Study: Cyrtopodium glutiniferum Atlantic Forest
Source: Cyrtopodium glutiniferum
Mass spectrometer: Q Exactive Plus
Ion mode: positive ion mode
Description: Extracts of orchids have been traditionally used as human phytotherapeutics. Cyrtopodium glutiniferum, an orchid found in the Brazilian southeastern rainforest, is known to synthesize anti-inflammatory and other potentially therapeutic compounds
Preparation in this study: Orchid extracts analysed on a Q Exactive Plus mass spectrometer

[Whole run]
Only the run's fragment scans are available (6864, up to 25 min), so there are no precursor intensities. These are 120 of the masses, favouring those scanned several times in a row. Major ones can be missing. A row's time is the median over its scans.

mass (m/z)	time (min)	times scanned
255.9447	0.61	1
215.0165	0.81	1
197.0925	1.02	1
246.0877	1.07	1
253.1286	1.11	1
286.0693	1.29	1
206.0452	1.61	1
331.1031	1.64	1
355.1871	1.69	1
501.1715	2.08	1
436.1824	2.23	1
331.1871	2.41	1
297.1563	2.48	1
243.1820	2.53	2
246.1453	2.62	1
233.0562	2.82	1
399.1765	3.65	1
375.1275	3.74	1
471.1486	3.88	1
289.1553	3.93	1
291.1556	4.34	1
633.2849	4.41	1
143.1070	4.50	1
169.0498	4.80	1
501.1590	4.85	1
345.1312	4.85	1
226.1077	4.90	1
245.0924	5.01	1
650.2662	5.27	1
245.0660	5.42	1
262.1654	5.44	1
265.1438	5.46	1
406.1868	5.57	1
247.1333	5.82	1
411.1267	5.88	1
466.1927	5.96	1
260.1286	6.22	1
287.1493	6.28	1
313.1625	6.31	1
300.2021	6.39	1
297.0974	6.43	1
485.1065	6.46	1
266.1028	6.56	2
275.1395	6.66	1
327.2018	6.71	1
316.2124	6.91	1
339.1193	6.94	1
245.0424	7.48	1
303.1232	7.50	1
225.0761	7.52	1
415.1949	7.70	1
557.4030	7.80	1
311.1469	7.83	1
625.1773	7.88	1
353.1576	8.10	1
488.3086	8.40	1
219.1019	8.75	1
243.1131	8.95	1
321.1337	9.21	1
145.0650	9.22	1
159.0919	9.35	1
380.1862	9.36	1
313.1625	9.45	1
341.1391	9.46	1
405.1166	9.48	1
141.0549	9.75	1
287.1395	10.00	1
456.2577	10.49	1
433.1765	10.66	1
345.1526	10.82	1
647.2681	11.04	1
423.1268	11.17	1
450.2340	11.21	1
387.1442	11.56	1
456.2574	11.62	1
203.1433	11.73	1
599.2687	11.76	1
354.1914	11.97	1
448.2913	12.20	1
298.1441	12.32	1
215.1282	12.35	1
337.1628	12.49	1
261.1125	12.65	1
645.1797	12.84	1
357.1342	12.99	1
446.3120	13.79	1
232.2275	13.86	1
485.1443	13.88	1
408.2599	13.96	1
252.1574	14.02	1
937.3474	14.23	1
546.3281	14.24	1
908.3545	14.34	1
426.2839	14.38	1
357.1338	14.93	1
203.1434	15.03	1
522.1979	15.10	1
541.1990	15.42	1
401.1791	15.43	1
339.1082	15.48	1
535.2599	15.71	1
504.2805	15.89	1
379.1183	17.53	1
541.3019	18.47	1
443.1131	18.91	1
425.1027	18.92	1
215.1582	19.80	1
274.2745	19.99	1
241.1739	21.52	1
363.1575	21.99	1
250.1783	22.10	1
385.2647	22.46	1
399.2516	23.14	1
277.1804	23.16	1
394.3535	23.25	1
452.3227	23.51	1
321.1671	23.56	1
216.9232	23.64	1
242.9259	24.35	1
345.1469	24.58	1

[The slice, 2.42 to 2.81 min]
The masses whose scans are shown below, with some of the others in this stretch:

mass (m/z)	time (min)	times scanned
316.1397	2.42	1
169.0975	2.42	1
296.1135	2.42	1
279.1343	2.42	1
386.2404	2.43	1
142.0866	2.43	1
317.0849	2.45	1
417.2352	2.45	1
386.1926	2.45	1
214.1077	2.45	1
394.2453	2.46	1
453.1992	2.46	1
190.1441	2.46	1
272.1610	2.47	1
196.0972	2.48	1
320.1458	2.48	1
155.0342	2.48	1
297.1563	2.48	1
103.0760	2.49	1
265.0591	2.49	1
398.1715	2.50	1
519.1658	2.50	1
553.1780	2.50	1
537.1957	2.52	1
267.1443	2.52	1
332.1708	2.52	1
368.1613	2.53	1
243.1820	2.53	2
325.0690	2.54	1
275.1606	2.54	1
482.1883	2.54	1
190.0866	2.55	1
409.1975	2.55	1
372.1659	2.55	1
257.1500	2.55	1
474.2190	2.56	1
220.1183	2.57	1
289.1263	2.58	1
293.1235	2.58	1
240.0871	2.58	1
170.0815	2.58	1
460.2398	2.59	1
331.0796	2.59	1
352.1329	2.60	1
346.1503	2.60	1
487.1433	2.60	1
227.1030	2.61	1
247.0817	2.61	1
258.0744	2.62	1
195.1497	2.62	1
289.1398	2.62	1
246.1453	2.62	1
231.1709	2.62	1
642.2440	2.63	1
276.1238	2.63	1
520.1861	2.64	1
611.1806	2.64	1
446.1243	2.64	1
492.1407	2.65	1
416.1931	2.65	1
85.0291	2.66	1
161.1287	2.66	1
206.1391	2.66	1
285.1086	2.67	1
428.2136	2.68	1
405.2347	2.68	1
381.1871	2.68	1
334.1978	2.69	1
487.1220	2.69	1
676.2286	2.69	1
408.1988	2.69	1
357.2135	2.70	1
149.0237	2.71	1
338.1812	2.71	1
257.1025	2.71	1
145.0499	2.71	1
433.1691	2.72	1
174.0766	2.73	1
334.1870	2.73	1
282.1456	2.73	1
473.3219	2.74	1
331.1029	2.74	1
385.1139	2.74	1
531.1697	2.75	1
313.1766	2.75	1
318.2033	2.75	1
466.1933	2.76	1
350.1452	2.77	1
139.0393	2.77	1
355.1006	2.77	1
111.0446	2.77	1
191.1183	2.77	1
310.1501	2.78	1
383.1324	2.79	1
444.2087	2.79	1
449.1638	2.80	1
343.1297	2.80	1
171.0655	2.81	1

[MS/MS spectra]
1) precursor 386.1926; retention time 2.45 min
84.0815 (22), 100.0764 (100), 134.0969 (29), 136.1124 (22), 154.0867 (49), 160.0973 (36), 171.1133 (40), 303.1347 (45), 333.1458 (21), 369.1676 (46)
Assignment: Tentative composition C17H28N3O7+. Estimated probability 0.79.
Peak formulas, by exact mass: 369.1676 C17H25N2O7+ (loss of NH3); 333.1458 C17H21N2O5+ (loss of 2 H2O + NH3); 303.1347 C16H19N2O4+; 171.1133 C8H15N2O2+; 160.0973 C7H14NO3+; 154.0867 C8H12NO2+; 136.1124 C9H14N+; 134.0969 C9H12N+; 100.0764 C5H10NO+; 84.0815 C5H10N+

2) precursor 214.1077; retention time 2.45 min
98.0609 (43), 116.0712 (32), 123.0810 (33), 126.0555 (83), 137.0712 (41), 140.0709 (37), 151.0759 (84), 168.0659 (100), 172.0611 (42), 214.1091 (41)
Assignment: Likely formula C10H15NO4 ([M+H]+, ion C10H16NO4+). Estimated probability 0.72.
Peak formulas, by exact mass: 214.1091 C10H16NO4+ precursor; 172.0611 C7H10NO4+ (loss of C3H6); 168.0659 C8H10NO3+ (loss of C2H6O); 151.0759 C9H11O2+ (loss of CH5NO2); 140.0709 C7H10NO2+ (loss of C3H6O2); 126.0555 C6H8NO2+ (loss of C4H8O2); 123.0810 C8H11O+ (loss of C2H5NO3); 116.0712 C5H10NO2+ (loss of C5H6O2); 98.0609 C5H8NO+

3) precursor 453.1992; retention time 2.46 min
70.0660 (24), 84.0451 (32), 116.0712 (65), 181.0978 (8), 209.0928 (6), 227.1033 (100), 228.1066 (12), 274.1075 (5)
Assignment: Ion formula C20H29N4O8+; adduct and structure open. Estimated probability 0.93.
Peak formulas, by exact mass: 227.1033 C10H15N2O4+; 209.0928 C10H13N2O3+; 181.0978 C9H13N2O2+; 116.0712 C5H10NO2+; 84.0451 C4H6NO+; 70.0660 C4H8N+

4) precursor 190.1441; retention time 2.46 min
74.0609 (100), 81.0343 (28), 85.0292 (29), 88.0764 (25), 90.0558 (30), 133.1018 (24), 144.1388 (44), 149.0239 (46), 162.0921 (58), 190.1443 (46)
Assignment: Likely formula C9H19NO3 ([M+H]+, ion C9H20NO3+). Estimated probability 0.98.
Peak formulas, by exact mass: 190.1443 C9H20NO3+ precursor; 144.1388 C8H18NO+ (loss of CH2O2); 90.0558 C3H8NO2+; 88.0764 C4H10NO+; 85.0292 C4H5O2+; 81.0343 C5H5O+; 74.0609 C3H8NO+

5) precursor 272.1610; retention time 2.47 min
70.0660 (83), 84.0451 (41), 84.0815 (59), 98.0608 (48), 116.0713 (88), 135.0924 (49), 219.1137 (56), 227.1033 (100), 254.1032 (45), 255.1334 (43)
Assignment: Ion formula C12H22N3O4+; adduct and structure open. Estimated probability 0.97.
Peak formulas, by exact mass: 227.1033 C10H15N2O4+ (loss of C2H7N); 219.1137 C12H15N2O2+ (loss of 2 H2O + NH3); 135.0924 C8H11N2+; 116.0713 C5H10NO2+; 98.0608 C5H8NO+; 84.0815 C5H10N+; 84.0451 C4H6NO+; 70.0660 C4H8N+

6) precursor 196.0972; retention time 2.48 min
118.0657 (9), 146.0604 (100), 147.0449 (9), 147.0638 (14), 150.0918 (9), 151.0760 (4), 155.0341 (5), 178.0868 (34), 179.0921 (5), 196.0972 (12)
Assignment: Ion formula C10H14NO3+; adduct and structure open. Estimated probability 1.00.
Peak formulas, by exact mass: 196.0972 C10H14NO3+ precursor; 178.0868 C10H12NO2+ (loss of H2O); 151.0760 C9H11O2+ (loss of CH3NO); 150.0918 C9H12NO+ (loss of CH2O2); 147.0449 C9H7O2+; 146.0604 C9H8NO+; 118.0657 C8H8N+ (loss of C2H6O3)

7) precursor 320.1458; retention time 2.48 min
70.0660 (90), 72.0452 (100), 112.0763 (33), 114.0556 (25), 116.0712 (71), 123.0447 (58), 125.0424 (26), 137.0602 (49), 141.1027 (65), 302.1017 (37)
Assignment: Ion C12H22N3O7+; neutral C12H21N3O7, RDBE 4; structure open.
Peak formulas, by exact mass: 141.1027 C7H13N2O+; 137.0602 C8H9O2+; 123.0447 C7H7O2+; 116.0712 C5H10NO2+; 114.0556 C5H8NO2+; 112.0763 C6H10NO+; 72.0452 C3H6NO+; 70.0660 C4H8N+

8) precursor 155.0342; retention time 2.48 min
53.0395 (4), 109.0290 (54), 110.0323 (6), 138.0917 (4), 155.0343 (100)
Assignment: Likely formula C7H6O4 ([M+H]+, ion C7H7O4+). Estimated probability 0.96.
Peak formulas, by exact mass: 155.0343 C7H7O4+ precursor; 109.0290 C6H5O2+ (loss of CH2O2); 53.0395 C4H5+

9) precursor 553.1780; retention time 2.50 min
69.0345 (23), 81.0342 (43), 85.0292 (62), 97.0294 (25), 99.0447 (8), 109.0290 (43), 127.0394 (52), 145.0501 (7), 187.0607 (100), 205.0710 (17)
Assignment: Ion formula C22H33O16+; adduct and structure open. Estimated probability 0.97.
Peak formulas, by exact mass: 205.0710 C8H13O6+; 187.0607 C8H11O5+; 145.0501 C6H9O4+; 127.0394 C6H7O3+; 109.0290 C6H5O2+; 99.0447 C5H7O2+; 97.0294 C5H5O2+; 85.0292 C4H5O2+; 81.0342 C5H5O+; 69.0345 C4H5O+

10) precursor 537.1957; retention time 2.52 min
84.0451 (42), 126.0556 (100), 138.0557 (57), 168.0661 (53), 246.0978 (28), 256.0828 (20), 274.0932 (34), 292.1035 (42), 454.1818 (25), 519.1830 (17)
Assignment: Ion formula C21H33N2O14+; adduct and structure open. Estimated probability 0.95.
Peak formulas, by exact mass: 454.1818 C17H30N2O12+•; 292.1035 C11H18NO8+; 274.0932 C11H16NO7+; 256.0828 C11H14NO6+; 246.0978 C10H16NO6+; 168.0661 C8H10NO3+; 138.0557 C7H8NO2+; 126.0556 C6H8NO2+; 84.0451 C4H6NO+

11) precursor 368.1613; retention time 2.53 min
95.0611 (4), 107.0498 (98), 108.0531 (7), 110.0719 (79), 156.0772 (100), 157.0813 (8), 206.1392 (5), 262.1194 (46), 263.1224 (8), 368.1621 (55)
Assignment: Level 4: C20H21N3O4 | [M+H]+.
Peak formulas, by exact mass: 368.1621 C20H22N3O4+ precursor; 262.1194 C13H16N3O3+; 156.0772 C6H10N3O2+; 110.0719 C5H8N3+; 107.0498 C7H7O+; 95.0611 C5H7N2+

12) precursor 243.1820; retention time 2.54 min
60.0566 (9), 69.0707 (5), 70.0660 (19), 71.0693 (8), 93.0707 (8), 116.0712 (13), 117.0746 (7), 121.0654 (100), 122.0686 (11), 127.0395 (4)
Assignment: Likely formula C11H22N4O2 ([M+H]+, ion C11H23N4O2+). Estimated probability 0.90.
Peak formulas, by exact mass: 121.0654 C8H9O+; 116.0712 C5H10NO2+; 93.0707 C7H9+; 70.0660 C4H8N+; 69.0707 C5H9+
Structure candidates for C11H22N4O2 [M+H]+, most likely first: 0.48 CC(C)=CCN=C(N)NCCCC(N)C(=O)O; 0.03 CC(C)=CCN(CCCC(N)C(=O)O)C(=N)N (in silico); 0.49 not listed

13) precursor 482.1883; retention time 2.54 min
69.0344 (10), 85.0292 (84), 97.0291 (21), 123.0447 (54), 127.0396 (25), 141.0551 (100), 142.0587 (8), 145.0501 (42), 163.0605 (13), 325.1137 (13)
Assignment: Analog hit: Orcinol gentiobioside | Cc1cc(O)cc(OC2OC(COC3OC(CO)C(O)C(O)C3O)C(O)C(O)C2O)c1 | [M+NH4]+ | delta +15.9949 | +O. Ion C19H32NO13+, neutral C19H28O13. Likely change: an extra oxygen (hydroxylated or oxidized form). The scaffold is a hypothesis.
Peak formulas, by exact mass: 325.1137 C12H21O10+; 163.0605 C6H11O5+; 145.0501 C6H9O4+; 141.0551 C7H9O3+; 127.0396 C6H7O3+; 123.0447 C7H7O2+; 97.0291 C5H5O2+; 85.0292 C4H5O2+; 69.0344 C4H5O+

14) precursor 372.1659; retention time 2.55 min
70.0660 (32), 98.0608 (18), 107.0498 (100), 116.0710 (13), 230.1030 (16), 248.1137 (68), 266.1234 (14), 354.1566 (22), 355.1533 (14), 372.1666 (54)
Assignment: Likely formula C17H25NO8 ([M+H]+, ion C17H26NO8+). Estimated probability 0.92.
Peak formulas, by exact mass: 372.1666 C17H26NO8+ precursor; 354.1566 C17H24NO7+ (loss of H2O); 248.1137 C10H18NO6+; 230.1030 C10H16NO5+; 116.0710 C5H10NO2+; 107.0498 C7H7O+; 98.0608 C5H8NO+; 70.0660 C4H8N+

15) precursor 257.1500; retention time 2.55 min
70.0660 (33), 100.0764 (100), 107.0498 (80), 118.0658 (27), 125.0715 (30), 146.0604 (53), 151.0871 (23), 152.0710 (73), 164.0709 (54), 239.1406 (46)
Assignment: Ion formula C12H21N2O4+; adduct and structure open. Estimated probability 0.95.
Peak formulas, by exact mass: 239.1406 C12H19N2O3+ (loss of H2O); 164.0709 C9H10NO2+; 152.0710 C8H10NO2+; 151.0871 C8H11N2O+; 146.0604 C9H8NO+; 125.0715 C6H9N2O+; 118.0658 C8H8N+; 107.0498 C7H7O+; 100.0764 C5H10NO+; 70.0660 C4H8N+

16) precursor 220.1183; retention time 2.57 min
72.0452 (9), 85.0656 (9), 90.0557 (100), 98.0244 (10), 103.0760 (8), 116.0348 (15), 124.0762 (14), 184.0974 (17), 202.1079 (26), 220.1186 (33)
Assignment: Neutral formula C9H17NO5 ([M+H]+); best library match pantothenic acid, SMILES CC(C)(CO)C(O)C(=O)NCCC(=O)O.
Peak formulas, by exact mass: 220.1186 C9H18NO5+ precursor; 202.1079 C9H16NO4+ (loss of H2O); 184.0974 C9H14NO3+ (loss of 2 H2O); 124.0762 C7H10NO+; 116.0348 C4H6NO3+ (*C(=O)NCCC(=O)O); 103.0760 C5H11O2+ (*C(O)C(C)(C)CO); 98.0244 C4H4NO2+; 90.0557 C3H8NO2+; 85.0656 C5H9O+; 72.0452 C3H6NO+

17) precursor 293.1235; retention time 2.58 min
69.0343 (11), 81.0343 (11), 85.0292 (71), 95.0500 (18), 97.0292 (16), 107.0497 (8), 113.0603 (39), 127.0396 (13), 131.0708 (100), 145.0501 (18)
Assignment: Likely formula C12H20O8 ([M+H]+, ion C12H21O8+). Estimated probability 0.97.
Peak formulas, by exact mass: 145.0501 C6H9O4+; 131.0708 C6H11O3+; 127.0396 C6H7O3+; 113.0603 C6H9O2+; 107.0497 C7H7O+; 97.0292 C5H5O2+; 95.0500 C6H7O+; 85.0292 C4H5O2+; 81.0343 C5H5O+; 69.0343 C4H5O+
Structure candidates for C12H20O8 [M+H]+, most likely first: 0.20 CC1(C)COC(=O)C1OC1OC(CO)C(O)C(O)C1O; 0.80 not listed

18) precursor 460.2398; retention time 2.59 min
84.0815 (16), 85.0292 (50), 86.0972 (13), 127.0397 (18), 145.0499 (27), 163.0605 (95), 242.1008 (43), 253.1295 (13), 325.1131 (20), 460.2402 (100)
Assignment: Likely formula C18H34O12 ([M+NH4]+, ion C18H38NO12+). Estimated probability 0.98.
Peak formulas, by exact mass: 460.2402 C18H38NO12+ precursor; 253.1295 C10H21O7+; 163.0605 C6H11O5+; 145.0499 C6H9O4+; 127.0397 C6H7O3+; 85.0292 C4H5O2+

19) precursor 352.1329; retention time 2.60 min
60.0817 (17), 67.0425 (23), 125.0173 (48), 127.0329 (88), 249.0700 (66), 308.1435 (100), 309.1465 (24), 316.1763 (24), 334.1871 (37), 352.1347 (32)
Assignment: Losses from the precursor: CO2 to 308.1435. Tentative formulas, best first: C16H22N3O4S+, score 0.43. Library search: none.

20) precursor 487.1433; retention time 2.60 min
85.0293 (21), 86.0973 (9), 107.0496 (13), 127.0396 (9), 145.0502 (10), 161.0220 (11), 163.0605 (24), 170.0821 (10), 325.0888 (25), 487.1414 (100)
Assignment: Elutes with scan 13, and the two masses fit one molecule, C19H28O13, as [M+NH4]+ there and [M+Na]+ here. Without that clue: Small ions: 170.0821 C8H12NO3+, 145.0502 C6H9O4+, 127.0396 C6H7O3+, 107.0496 C7H7O+, 86.0973 C5H12N+, 85.0293 C4H5O2+. Possible markers: 86.0973 (leucine or isoleucine immonium). Formula: undetermined. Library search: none.

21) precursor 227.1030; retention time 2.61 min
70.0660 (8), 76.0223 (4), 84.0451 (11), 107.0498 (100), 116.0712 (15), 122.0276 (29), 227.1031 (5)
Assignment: Ion formula C10H15N2O4+; adduct and structure open. Estimated probability 0.99.
Peak formulas, by exact mass: 227.1031 C10H15N2O4+ precursor; 116.0712 C5H10NO2+; 107.0498 C7H7O+; 84.0451 C4H6NO+; 70.0660 C4H8N+

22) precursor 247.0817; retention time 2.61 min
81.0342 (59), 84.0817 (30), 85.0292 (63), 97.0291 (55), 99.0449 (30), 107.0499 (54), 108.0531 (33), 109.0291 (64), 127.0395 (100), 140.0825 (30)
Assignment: Losses from the precursor: C6H10O5 to 85.0292. Small ions: 140.0825 C6H10N3O+, 127.0395 C6H7O3+, 109.0291 C6H5O2+, 107.0499 C7H7O+, 99.0449 C5H7O2+, 97.0291 C5H5O2+, 85.0292 C4H5O2+, 84.0817 C5H10N+, 81.0342 C5H5O+. Possible markers: 84.0817 (lysine or pipecolate immonium). Formula: undetermined. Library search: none.

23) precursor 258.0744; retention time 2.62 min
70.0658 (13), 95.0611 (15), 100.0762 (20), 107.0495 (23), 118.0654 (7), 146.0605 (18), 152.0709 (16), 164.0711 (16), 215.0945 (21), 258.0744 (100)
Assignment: Appears at about the same time as scan 16, and the two masses fit one molecule, C9H17NO5, as [M+H]+ there and [M+K]+ here. From this scan alone: Tentative composition C12H13NNaO4+. Another ion of the same compound would help confirm this. Estimated probability 0.62.
Peak formulas, by exact mass: 258.0744 C12H13NNaO4+ precursor; 164.0711 C9H10NO2+ (loss of C3H3NaO2); 152.0709 C8H10NO2+; 146.0605 C9H8NO+; 118.0654 C8H8N+; 107.0495 C7H7O+; 100.0762 C5H10NO+; 70.0658 C4H8N+

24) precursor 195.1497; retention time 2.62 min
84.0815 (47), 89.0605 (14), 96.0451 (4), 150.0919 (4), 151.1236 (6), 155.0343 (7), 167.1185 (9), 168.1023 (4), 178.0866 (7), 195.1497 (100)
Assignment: Tentative composition C11H19N2O+. Estimated probability 0.82.
Peak formulas, by exact mass: 195.1497 C11H19N2O+ precursor; 167.1185 C9H15N2O+ (loss of C2H4); 151.1236 C9H15N2+ (loss of C2H4O); 150.0919 C9H12NO+ (loss of C2H7N); 96.0451 C5H6NO+ (loss of C6H13N); 84.0815 C5H10N+

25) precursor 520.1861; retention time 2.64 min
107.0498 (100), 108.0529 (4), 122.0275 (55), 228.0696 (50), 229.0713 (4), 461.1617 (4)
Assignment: Tentative composition C22H34NO11S+. Estimated probability 0.50.
Peak formulas, by exact mass: 228.0696 C10H14NO3S+; 122.0275 C3H8NO2S+; 107.0498 C7H7O+

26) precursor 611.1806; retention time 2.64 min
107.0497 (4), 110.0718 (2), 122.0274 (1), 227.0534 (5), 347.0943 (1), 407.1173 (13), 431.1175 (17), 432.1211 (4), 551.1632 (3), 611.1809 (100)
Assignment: Likely formula C22H36O18 ([M+Na]+, ion C22H36NaO18+). Estimated probability 0.95.
Peak formulas, by exact mass: 611.1809 C22H36NaO18+ precursor; 551.1632 C22H31O16+; 431.1175 C16H24NaO12+; 407.1173 C14H24NaO12+; 227.0534 C8H12NaO6+; 107.0497 C7H7O+

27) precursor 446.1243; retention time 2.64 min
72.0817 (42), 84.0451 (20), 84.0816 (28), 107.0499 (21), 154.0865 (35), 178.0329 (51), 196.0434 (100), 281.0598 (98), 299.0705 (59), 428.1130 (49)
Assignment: Likely formula C17H23N3O9S ([M+H]+, ion C17H24N3O9S+). Estimated probability 0.94. Likely class: Carboxylic acids and derivatives.
Peak formulas, by exact mass: 299.0705 C12H15N2O5S+; 281.0598 C12H13N2O4S+; 196.0434 C9H10NO2S+; 178.0329 C9H8NOS+; 154.0865 C8H12NO2+; 107.0499 C7H7O+; 84.0816 C5H10N+; 84.0451 C4H6NO+; 72.0817 C4H10N+

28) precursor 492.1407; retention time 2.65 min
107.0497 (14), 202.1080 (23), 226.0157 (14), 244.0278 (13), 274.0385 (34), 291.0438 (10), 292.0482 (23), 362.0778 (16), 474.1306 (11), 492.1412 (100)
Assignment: Losses from the precursor: H2O to 474.1306. Small ions: 107.0497 C7H7O+. Formula: undetermined. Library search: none.

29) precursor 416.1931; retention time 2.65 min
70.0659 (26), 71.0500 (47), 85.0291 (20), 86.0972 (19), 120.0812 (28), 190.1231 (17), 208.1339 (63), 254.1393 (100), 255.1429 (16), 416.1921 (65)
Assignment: Tentative composition C19H30NO9+. Estimated probability 0.65.
Peak formulas, by exact mass: 416.1921 C19H30NO9+ precursor; 254.1393 C13H20NO4+; 208.1339 C12H18NO2+; 190.1231 C12H16NO+; 120.0812 C8H10N+; 86.0972 C5H12N+; 85.0291 C4H5O2+; 71.0500 C4H7O+; 70.0659 C4H8N+

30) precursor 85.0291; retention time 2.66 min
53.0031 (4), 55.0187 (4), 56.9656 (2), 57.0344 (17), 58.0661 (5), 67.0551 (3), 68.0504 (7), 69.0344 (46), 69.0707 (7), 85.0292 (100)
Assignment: Tentative composition C4H5O2+.

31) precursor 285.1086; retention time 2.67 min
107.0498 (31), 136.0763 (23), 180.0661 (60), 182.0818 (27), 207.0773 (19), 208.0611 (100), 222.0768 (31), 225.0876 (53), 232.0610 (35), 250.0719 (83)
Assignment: Ion formula C12H17N2O6+; adduct and structure open. Estimated probability 0.99.
Peak formulas, by exact mass: 250.0719 C12H12NO5+ (loss of H2O + NH3); 232.0610 C12H10NO4+ (loss of 2 H2O + NH3); 225.0876 C10H13N2O4+ (loss of C2H4O2); 222.0768 C11H12NO4+ (loss of CH5NO2); 208.0611 C10H10NO4+ (loss of C2H7NO2); 207.0773 C10H11N2O3+ (loss of C2H6O3); 182.0818 C9H12NO3+; 180.0661 C9H10NO3+; 136.0763 C8H10NO+; 107.0498 C7H7O+

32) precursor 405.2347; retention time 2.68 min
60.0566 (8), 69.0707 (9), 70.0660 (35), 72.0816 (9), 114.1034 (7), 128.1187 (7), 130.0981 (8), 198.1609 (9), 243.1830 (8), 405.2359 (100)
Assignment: Likely formula C17H32N4O7 ([M+H]+, ion C17H33N4O7+). Estimated probability 0.77. Likely class: Carboxylic acids and derivatives.
Peak formulas, by exact mass: 405.2359 C17H33N4O7+ precursor; 243.1830 C11H23N4O2+; 198.1609 C10H20N3O+; 130.0981 C5H12N3O+; 128.1187 C6H14N3+; 114.1034 C5H12N3+; 72.0816 C4H10N+; 70.0660 C4H8N+; 69.0707 C5H9+

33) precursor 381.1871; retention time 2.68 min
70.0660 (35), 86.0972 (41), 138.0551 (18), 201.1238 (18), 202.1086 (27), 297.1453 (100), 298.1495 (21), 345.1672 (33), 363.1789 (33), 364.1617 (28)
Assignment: Likely formula C15H28N2O9 ([M+H]+, ion C15H29N2O9+). Estimated probability 0.82.
Peak formulas, by exact mass: 364.1617 C15H26NO9+ (loss of NH3); 363.1789 C15H27N2O8+ (loss of H2O); 345.1672 C15H25N2O7+ (loss of 2 H2O); 297.1453 C14H21N2O5+; 202.1086 C9H16NO4+; 201.1238 C9H17N2O3+; 138.0551 C7H8NO2+; 86.0972 C5H12N+; 70.0660 C4H8N+

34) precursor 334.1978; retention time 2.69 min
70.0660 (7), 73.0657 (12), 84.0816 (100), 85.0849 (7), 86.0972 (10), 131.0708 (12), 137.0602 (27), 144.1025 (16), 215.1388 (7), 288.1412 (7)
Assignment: Likely formula C14H27N3O6 ([M+H]+, ion C14H28N3O6+). Estimated probability 0.93.
Peak formulas, by exact mass: 144.1025 C7H14NO2+; 137.0602 C8H9O2+; 131.0708 C6H11O3+; 86.0972 C5H12N+; 84.0816 C5H10N+; 73.0657 C4H9O+; 70.0660 C4H8N+

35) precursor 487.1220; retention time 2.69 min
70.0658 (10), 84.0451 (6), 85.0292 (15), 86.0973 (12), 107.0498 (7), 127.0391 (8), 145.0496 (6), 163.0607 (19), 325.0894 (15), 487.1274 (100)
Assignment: Small ions: 163.0607 C6H11O5+, 107.0498 C7H7O+, 86.0973 C5H12N+, 85.0292 C4H5O2+, 84.0451 C4H6NO+, 70.0658 C4H8N+. Possible markers: 163.0607 (hexose oxonium), 86.0973 (leucine or isoleucine immonium), 84.0451 (glutamate or glutamine fragment). Formula: undetermined. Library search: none.

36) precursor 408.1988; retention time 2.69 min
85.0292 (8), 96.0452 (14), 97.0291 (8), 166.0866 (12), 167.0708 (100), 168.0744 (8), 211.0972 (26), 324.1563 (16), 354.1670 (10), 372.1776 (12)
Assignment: Small ions: 97.0291 C5H5O2+, 96.0452 C5H6NO+, 85.0292 C4H5O2+. Tentative formulas, best first: C16H30N3O9+, score 0.27. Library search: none.

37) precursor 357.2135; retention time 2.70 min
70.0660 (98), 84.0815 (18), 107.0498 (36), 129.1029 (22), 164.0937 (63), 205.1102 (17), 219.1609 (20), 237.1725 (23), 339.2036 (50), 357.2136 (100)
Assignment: Tentative composition C16H29N4O5+. This spectrum alone may not be enough to confirm it. Estimated probability 0.57.
Peak formulas, by exact mass: 357.2136 C16H29N4O5+ precursor; 339.2036 C16H27N4O4+ (loss of H2O); 237.1725 C12H21N4O+; 205.1102 C12H15NO2+•; 129.1029 C6H13N2O+; 107.0498 C7H7O+; 84.0815 C5H10N+; 70.0660 C4H8N+

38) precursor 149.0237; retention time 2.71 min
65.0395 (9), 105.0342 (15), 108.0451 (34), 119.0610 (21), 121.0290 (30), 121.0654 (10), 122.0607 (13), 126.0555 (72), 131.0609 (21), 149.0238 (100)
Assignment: Tentative composition C8H5O3+. Possibly formed in the source.

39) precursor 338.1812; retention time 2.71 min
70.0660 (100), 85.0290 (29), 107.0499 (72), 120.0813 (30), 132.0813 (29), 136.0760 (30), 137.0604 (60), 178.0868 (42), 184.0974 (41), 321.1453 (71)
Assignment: Small ions: 137.0604 C8H9O2+, 136.0760 C8H10NO+, 132.0813 C9H10N+, 120.0813 C8H10N+, 107.0499 C7H7O+, 85.0290 C4H5O2+. Possible markers: 136.0760 (tyrosine immonium), 120.0813 (phenylalanine immonium). Formula: undetermined. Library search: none.

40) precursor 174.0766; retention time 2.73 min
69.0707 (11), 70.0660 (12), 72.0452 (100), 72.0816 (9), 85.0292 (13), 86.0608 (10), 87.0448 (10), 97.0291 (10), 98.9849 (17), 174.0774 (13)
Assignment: Ion formula C7H12NO4+; adduct and structure open. Estimated probability 1.00.
Peak formulas, by exact mass: 174.0774 C7H12NO4+ precursor; 97.0291 C5H5O2+ (loss of C2H7NO2); 87.0448 C4H7O2+ (loss of C3H5NO2); 86.0608 C4H8NO+ (loss of C3H4O3); 85.0292 C4H5O2+ (loss of C3H7NO2); 72.0816 C4H10N+; 72.0452 C3H6NO+; 70.0660 C4H8N+; 69.0707 C5H9+

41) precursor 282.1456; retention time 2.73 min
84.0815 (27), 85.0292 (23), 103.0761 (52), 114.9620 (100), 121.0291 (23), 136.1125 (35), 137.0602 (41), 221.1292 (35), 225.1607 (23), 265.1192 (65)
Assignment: Tentative composition C13H20N3O4+. Another ion of the same compound would help confirm this. Estimated probability 0.58.
Peak formulas, by exact mass: 265.1192 C13H17N2O4+ (loss of NH3); 221.1292 C12H17N2O2+ (loss of CH3NO2); 137.0602 C8H9O2+; 136.1125 C9H14N+; 121.0291 C7H5O2+; 103.0761 C5H11O2+; 85.0292 C4H5O2+; 84.0815 C5H10N+

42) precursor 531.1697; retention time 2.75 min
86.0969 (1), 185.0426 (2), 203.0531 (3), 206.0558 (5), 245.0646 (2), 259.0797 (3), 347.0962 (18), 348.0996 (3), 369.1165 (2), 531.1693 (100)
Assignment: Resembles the [M+Na]+ spectrum of 3-[4-(beta-D-Glucopyranosyloxy)-3,5-dimethoxyphenyl]-2-propen-1-yl beta-D-glucopyranoside (COc1cc(C=CCOC2OC(CO)C(O)C(O)C2O)cc(OC)c1OC1OC(CO)C(O)C(O)C1O, m/z 557.1841); the precursor differs by -C2H2. Likely C21H32O14, observed as [M+Na]+. Suggests C2H2 fewer. The link is tentative.
Peak formulas, by exact mass: 531.1693 C21H32NaO14+ precursor; 369.1165 C15H22NaO9+; 347.0962 C12H20NaO10+; 259.0797 C9H16NaO7+; 245.0646 C8H14NaO7+; 206.0558 C9H11NaO4+•; 203.0531 C6H12NaO6+; 185.0426 C6H10NaO5+

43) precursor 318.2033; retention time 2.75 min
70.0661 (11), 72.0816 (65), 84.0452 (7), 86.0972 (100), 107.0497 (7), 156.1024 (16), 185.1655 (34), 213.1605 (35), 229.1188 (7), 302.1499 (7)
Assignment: Likely formula C14H27N3O5 ([M+H]+, ion C14H28N3O5+). Estimated probability 0.96. Likely class: Polypeptides.
Peak formulas, by exact mass: 229.1188 C10H17N2O4+ (loss of C4H11NO); 213.1605 C11H21N2O2+; 185.1655 C10H21N2O+; 156.1024 C8H14NO2+; 107.0497 C7H7O+; 86.0972 C5H12N+; 84.0452 C4H6NO+; 72.0816 C4H10N+; 70.0661 C4H8N+
Structure candidates for C14H27N3O5 [M+H]+, most likely first: 0.13 Val-Ile-Ser, CCC(C)C(NC(=O)C(N)C(C)C)C(=O)NC(CO)C(=O)O; 0.06 Val-Leu-Ser, CC(C)CC(NC(=O)C(N)C(C)C)C(=O)NC(CO)C(=O)O; 0.06 Ile-Val-Ser, CCC(C)C(N)C(=O)NC(C(=O)NC(CO)C(=O)O)C(C)C; 0.03 Leu-Val-Ser, CC(C)CC(N)C(=O)NC(C(=O)NC(CO)C(=O)O)C(C)C; 0.72 not listed

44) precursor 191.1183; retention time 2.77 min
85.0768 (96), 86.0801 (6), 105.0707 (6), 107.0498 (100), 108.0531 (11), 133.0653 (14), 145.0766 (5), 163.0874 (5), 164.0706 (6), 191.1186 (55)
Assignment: Ion formula C11H15N2O+; adduct and structure open. Estimated probability 0.99.
Peak formulas, by exact mass: 191.1186 C11H15N2O+ precursor; 163.0874 C9H11N2O+ (loss of C2H4); 145.0766 C9H9N2+ (loss of C2H6O); 133.0653 C9H9O+ (loss of C2H6N2); 107.0498 C7H7O+ (loss of C4H8N2); 105.0707 C8H9+ (loss of C3H6N2O); 85.0768 C4H9N2+

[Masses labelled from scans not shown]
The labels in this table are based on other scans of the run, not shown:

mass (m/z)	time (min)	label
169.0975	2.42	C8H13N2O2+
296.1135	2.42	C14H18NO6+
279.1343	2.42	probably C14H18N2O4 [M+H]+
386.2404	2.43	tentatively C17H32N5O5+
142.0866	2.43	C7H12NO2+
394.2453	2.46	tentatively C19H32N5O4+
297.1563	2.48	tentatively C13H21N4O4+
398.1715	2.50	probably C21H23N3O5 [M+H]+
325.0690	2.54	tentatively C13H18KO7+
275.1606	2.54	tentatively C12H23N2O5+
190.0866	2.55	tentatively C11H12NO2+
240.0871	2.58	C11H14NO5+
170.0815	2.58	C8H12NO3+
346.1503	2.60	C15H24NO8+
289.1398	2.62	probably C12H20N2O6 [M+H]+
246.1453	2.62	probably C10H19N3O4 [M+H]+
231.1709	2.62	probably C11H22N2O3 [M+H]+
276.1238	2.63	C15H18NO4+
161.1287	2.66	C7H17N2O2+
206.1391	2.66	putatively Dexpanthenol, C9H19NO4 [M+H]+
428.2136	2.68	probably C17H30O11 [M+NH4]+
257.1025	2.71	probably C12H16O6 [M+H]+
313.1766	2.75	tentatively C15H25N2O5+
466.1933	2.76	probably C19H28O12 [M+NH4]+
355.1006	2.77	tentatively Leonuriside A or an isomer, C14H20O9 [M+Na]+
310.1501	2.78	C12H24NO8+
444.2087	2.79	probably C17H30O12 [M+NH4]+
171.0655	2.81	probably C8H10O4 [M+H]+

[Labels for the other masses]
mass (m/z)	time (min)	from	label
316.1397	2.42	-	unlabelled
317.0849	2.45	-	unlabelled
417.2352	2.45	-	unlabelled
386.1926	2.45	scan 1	tentatively C17H28N3O7+
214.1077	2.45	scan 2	probably C10H15NO4 [M+H]+
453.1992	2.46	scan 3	C20H29N4O8+
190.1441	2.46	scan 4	probably C9H19NO3 [M+H]+
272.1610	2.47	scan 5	C12H22N3O4+
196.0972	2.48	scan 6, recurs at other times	C10H14NO3+ (perhaps background, or a peak's tail)
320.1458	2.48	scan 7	C12H22N3O7+
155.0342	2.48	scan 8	probably C7H6O4 [M+H]+
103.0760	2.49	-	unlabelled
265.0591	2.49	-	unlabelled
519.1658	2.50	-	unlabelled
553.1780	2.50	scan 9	C22H33O16+
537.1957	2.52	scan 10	C21H33N2O14+
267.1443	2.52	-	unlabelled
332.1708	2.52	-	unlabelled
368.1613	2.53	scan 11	probably C20H21N3O4 [M+H]+
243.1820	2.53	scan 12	probably C11H22N4O2 [M+H]+
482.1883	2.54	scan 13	probably C19H28O13 [M+NH4]+
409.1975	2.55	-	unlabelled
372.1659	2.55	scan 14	probably C17H25NO8 [M+H]+
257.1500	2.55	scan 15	C12H21N2O4+
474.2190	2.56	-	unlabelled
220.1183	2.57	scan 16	putatively pantothenic acid, C9H17NO5 [M+H]+
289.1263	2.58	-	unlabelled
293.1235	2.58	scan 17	probably C12H20O8 [M+H]+
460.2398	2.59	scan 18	probably C18H34O12 [M+NH4]+
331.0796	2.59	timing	probably [M+K]+ of the molecule that gives 293.1235 (C12H20O8)
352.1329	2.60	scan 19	unlabelled
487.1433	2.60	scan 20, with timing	probably [M+Na]+ of the molecule that gives 482.1883 (C19H28O13)
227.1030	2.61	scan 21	C10H15N2O4+
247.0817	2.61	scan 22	unlabelled
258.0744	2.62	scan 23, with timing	tentatively C12H13NNaO4+, though it may just be [M+K]+ of the molecule that gives 220.1183 (putatively pantothenic acid)
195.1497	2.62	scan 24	tentatively C11H19N2O+
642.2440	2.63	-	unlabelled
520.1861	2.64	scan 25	tentatively C22H34NO11S+
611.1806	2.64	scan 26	probably C22H36O18 [M+Na]+
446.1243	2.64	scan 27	probably C17H23N3O9S [M+H]+
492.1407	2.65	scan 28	unlabelled
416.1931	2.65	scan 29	tentatively C19H30NO9+
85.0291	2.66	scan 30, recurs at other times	tentatively C4H5O2+ (perhaps background, or a peak's tail)
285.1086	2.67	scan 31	C12H17N2O6+
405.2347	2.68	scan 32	probably C17H32N4O7 [M+H]+
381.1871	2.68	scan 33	probably C15H28N2O9 [M+H]+
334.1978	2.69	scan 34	probably C14H27N3O6 [M+H]+
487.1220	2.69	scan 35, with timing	probably [M+K]+ of the molecule that gives 466.1933 (C19H28O12)
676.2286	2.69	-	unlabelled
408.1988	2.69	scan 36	unlabelled
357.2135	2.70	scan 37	tentatively C16H29N4O5+
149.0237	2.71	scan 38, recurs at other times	tentatively C8H5O3+ (perhaps background, or a peak's tail)
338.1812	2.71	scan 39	unlabelled
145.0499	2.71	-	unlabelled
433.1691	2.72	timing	probably [M+Na]+ of the molecule that gives 428.2136 (C17H30O11)
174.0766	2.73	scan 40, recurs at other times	C7H12NO4+ (perhaps background, or a peak's tail)
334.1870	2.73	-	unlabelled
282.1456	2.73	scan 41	tentatively C13H20N3O4+
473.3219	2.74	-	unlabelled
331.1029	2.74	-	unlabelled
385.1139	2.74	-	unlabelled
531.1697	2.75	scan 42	probably C21H32O14 [M+Na]+
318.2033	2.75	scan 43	probably C14H27N3O5 [M+H]+
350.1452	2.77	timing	probably [M+NH4]+ of the molecule that gives 355.1006 (tentatively Leonuriside A or an isomer)
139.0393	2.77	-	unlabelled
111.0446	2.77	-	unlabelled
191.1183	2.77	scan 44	C11H15N2O+
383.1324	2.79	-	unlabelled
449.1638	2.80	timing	probably [M+Na]+ of the molecule that gives 444.2087 (C17H30O12)
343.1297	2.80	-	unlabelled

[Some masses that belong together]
- At 2.54 min, 2 masses probably come from one molecule, C19H28O13: 482.1883 [M+NH4]+ and 487.1433 [M+Na]+.
- At 2.58 min, 2 masses probably come from one molecule, C12H20O8: 293.1235 [M+H]+ and 331.0796 [M+K]+.
- At 2.68 min, 2 masses probably come from one molecule, C17H30O11: 428.2136 [M+NH4]+ and 433.1691 [M+Na]+.
- At 2.76 min, 2 masses probably come from one molecule, C19H28O12: 466.1933 [M+NH4]+ and 487.1220 [M+K]+.
- At 2.77 min, 2 masses probably come from one molecule, tentatively Leonuriside A or an isomer (C14H20O9): 355.1006 [M+Na]+ and 350.1452 [M+NH4]+.
- At 2.79 min, 2 masses probably come from one molecule, C17H30O12: 444.2087 [M+NH4]+ and 449.1638 [M+Na]+.